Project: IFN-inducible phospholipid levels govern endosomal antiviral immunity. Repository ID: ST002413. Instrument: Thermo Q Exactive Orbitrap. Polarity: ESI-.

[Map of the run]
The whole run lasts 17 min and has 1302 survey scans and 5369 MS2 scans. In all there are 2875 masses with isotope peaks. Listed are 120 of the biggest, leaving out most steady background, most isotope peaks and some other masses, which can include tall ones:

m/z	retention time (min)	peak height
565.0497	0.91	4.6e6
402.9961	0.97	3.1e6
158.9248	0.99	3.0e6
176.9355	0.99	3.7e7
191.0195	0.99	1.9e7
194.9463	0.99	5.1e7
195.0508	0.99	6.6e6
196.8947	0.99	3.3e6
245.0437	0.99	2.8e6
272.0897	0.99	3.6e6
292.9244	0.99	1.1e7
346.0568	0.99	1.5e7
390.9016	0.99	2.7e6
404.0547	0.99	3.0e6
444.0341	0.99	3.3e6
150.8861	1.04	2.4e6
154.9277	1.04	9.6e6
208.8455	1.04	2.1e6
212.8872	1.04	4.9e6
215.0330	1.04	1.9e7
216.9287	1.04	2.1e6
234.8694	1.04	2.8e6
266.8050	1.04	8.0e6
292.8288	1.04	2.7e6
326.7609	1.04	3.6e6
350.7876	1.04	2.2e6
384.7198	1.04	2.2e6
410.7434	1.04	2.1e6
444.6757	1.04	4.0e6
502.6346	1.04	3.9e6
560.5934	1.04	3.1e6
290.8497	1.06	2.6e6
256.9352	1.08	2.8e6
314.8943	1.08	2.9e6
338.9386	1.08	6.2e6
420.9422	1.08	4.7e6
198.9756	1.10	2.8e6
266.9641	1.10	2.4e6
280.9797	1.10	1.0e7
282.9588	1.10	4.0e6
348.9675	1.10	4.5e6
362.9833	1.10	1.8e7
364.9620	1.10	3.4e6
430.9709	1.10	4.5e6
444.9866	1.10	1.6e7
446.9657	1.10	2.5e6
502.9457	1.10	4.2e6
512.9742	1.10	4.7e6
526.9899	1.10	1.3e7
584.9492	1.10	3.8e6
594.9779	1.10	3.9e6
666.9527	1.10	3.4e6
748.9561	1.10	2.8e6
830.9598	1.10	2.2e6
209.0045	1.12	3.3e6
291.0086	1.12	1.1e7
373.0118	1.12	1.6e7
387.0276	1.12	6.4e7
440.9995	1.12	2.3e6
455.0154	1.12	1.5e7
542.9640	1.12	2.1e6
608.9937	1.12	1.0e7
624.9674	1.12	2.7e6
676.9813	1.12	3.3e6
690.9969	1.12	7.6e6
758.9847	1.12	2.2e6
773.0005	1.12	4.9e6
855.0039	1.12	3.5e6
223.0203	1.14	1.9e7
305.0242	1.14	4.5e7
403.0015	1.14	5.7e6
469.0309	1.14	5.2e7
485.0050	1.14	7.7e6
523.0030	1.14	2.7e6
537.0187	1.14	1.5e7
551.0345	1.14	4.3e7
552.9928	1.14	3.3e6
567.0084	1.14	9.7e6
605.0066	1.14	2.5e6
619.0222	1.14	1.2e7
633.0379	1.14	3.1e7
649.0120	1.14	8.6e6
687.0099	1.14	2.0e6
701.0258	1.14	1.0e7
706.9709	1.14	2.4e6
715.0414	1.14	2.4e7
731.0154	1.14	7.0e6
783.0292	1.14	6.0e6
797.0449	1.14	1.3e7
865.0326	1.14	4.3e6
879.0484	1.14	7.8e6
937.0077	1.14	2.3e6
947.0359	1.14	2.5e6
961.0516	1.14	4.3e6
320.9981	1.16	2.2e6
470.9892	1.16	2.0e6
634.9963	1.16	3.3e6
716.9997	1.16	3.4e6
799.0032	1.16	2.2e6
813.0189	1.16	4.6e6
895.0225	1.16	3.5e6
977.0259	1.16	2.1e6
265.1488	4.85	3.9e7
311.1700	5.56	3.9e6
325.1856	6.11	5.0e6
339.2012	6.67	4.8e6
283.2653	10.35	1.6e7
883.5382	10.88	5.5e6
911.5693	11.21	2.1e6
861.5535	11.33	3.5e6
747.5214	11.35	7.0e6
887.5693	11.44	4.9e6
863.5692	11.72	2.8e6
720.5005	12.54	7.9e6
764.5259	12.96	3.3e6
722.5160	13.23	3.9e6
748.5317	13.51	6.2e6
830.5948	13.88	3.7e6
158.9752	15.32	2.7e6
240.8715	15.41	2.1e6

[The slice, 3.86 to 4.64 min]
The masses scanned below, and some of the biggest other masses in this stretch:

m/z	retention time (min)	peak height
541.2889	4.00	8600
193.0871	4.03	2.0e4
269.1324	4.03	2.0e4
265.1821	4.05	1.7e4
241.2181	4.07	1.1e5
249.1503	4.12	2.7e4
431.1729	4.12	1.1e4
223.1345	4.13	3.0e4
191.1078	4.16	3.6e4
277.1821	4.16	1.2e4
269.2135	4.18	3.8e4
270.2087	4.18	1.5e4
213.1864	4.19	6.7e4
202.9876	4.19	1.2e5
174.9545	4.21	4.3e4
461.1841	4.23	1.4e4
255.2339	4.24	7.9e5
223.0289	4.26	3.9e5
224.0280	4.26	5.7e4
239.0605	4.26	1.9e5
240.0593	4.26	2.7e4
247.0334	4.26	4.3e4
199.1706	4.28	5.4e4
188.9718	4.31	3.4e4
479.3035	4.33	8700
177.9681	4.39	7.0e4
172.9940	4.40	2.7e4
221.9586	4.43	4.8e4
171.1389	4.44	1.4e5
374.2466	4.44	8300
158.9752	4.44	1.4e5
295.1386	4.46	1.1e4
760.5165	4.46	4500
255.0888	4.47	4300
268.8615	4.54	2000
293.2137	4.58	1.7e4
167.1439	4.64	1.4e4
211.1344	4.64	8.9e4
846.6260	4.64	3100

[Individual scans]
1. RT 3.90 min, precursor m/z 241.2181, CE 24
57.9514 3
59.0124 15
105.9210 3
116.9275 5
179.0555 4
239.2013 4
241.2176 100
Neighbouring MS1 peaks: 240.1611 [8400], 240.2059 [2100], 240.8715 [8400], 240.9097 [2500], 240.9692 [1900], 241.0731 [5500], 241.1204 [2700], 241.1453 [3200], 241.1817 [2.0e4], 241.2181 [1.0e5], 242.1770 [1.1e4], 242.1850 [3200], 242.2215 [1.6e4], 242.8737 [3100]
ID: Ion C15H29O2-, likely [M-H]- of C15H30O2; structure open.

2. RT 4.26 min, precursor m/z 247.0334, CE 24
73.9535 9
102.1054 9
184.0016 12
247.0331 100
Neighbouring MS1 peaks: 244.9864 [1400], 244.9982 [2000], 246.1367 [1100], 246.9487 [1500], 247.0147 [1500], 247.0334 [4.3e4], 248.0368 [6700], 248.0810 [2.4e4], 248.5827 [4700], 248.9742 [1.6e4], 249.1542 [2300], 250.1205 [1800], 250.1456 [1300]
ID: Ion formula probably C12H5F2N2O2-.

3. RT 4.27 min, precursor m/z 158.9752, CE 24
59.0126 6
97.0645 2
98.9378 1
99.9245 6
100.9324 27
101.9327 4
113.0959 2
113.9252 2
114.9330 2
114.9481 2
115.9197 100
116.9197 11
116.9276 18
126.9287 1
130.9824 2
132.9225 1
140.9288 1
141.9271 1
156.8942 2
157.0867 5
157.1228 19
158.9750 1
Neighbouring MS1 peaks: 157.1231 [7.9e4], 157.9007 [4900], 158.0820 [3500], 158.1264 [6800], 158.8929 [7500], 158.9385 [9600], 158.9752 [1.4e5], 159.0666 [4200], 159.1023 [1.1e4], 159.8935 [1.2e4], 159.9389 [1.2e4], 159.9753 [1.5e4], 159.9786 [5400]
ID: Reads as inorganic or metal-containing ion.

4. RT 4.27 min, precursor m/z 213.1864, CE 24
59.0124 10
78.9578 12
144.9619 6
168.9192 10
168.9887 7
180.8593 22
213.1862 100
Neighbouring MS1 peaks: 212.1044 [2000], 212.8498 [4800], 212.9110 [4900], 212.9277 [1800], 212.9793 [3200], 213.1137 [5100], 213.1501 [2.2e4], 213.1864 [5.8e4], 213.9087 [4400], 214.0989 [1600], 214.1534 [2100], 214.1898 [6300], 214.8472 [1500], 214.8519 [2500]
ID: Ion formula probably C13H25O2-. A better scan would help confirm this.

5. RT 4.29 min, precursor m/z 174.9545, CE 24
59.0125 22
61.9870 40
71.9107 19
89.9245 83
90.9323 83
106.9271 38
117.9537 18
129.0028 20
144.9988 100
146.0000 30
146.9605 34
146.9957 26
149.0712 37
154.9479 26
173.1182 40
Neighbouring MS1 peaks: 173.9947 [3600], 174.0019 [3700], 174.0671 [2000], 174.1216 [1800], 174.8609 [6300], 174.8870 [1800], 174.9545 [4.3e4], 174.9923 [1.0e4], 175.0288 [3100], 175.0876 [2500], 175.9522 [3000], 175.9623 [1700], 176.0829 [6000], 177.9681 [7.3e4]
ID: Reads as inorganic or metal-containing ion.

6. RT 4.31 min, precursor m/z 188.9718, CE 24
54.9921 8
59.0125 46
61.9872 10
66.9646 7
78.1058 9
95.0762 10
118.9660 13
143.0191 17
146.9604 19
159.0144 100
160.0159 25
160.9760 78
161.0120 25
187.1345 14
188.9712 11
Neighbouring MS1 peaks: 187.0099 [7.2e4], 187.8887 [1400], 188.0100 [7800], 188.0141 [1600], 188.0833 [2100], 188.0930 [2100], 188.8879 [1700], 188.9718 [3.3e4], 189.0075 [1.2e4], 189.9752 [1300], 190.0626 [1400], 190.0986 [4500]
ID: Precursor loses CO to 160.9760, C2H2O to 146.9604. No formula scored well. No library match.

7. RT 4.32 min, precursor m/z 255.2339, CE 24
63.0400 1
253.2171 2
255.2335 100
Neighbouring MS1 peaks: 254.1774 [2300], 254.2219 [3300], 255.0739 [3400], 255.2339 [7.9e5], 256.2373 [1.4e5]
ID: The ion is C16H31O2-. A better scan would help confirm this.

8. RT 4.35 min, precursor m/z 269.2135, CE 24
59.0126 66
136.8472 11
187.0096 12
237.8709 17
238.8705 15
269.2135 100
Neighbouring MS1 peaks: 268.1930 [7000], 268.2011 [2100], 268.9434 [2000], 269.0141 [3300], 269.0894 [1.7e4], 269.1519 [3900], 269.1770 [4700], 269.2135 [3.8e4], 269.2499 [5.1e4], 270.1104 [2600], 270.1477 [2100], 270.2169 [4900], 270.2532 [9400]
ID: Ion formula probably C16H29O3-. A better scan would help confirm this. The spectrum may be mixed.

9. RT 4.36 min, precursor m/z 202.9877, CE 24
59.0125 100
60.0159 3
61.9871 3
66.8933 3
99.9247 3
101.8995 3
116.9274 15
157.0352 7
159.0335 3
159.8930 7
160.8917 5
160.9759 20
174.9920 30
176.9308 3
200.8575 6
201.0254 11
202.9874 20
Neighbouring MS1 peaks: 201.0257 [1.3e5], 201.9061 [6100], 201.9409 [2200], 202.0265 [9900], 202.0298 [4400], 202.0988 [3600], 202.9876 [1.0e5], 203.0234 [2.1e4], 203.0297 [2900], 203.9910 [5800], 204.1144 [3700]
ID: Precursor loses CO to 174.9920, C2H2O to 160.9759. No formula scored well. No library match.

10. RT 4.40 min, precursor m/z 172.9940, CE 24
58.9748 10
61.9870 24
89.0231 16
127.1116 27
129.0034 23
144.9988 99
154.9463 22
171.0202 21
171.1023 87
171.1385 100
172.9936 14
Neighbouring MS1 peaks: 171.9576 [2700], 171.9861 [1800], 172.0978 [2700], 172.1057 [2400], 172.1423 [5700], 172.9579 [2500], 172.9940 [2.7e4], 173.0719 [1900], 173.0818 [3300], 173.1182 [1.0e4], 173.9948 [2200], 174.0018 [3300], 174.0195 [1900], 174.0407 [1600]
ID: Precursor loses CO to 144.9988, CO2 to 129.0034. No formula scored well. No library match.

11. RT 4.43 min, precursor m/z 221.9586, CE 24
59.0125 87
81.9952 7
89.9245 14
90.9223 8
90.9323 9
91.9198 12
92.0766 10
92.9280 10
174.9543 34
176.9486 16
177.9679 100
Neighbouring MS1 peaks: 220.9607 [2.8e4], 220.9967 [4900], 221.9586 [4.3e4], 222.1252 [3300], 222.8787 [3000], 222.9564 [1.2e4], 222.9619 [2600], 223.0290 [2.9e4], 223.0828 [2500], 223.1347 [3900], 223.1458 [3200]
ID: Reads as inorganic or metal-containing ion.

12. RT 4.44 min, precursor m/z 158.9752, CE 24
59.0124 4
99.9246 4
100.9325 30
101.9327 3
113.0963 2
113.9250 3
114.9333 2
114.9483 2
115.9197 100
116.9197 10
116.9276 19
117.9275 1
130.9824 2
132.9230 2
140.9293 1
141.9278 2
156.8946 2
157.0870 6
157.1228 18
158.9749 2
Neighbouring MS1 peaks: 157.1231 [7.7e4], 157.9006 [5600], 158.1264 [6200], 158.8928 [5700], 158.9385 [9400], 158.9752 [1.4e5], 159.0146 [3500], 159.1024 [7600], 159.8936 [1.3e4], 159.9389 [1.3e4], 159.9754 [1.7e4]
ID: Reads as inorganic or metal-containing ion.

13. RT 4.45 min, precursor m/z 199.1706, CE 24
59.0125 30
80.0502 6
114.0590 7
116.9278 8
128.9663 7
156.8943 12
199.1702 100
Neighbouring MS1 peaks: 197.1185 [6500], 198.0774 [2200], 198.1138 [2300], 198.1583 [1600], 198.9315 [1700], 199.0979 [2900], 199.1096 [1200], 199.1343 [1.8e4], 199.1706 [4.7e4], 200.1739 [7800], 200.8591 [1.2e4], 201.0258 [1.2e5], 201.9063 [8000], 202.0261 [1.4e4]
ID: The ion is C12H23O2-. A better scan would help confirm this.

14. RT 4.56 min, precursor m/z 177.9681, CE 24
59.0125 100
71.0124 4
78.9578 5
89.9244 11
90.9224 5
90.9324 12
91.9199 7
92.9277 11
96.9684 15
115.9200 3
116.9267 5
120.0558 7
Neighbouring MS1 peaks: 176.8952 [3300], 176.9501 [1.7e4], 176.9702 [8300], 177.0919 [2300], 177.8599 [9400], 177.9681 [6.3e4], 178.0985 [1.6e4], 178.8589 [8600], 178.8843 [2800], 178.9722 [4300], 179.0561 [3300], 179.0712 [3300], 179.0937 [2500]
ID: Reads as inorganic or metal-containing ion.

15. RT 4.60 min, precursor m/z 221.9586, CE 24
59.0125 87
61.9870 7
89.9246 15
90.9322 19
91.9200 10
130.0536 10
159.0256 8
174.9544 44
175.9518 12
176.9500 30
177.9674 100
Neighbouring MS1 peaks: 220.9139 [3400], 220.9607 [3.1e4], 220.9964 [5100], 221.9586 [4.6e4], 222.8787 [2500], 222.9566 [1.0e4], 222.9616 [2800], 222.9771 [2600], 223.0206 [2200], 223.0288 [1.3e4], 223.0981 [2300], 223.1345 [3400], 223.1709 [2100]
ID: Reads as inorganic or metal-containing ion.

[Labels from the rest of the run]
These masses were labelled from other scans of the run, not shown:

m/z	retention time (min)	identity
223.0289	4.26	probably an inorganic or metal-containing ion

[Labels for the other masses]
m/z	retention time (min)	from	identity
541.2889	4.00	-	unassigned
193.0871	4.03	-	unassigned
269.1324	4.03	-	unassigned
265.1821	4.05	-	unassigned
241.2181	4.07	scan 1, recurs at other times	probably C15H30O2 [M-H]- (perhaps background, or a peak's tail)
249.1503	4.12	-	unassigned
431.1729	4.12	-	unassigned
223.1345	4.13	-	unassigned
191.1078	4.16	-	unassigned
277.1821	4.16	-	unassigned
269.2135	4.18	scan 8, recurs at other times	tentatively C16H29O3- (the spectrum may be mixed) (perhaps background, or a peak's tail)
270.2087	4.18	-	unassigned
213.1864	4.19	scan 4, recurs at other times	tentatively C13H25O2- (perhaps background, or a peak's tail)
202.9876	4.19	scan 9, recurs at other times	unassigned (perhaps background, or a peak's tail)
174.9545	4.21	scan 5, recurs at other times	probably an inorganic or metal-containing ion (perhaps background, or a peak's tail)
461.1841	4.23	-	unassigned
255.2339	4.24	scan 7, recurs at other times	probably C16H31O2- (perhaps background, or a peak's tail)
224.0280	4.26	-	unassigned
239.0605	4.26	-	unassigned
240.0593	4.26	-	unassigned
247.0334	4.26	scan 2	tentatively C12H5F2N2O2-
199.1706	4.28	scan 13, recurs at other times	probably C12H23O2- (perhaps background, or a peak's tail)
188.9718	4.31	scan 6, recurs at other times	unassigned (perhaps background, or a peak's tail)
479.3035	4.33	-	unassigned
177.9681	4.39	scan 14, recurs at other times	probably an inorganic or metal-containing ion (perhaps background, or a peak's tail)
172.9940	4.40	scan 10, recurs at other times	unassigned (perhaps background, or a peak's tail)
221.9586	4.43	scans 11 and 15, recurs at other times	probably an inorganic or metal-containing ion (perhaps background, or a peak's tail)
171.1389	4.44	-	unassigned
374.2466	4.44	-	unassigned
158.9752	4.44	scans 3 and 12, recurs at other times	probably an inorganic or metal-containing ion (perhaps background, or a peak's tail)
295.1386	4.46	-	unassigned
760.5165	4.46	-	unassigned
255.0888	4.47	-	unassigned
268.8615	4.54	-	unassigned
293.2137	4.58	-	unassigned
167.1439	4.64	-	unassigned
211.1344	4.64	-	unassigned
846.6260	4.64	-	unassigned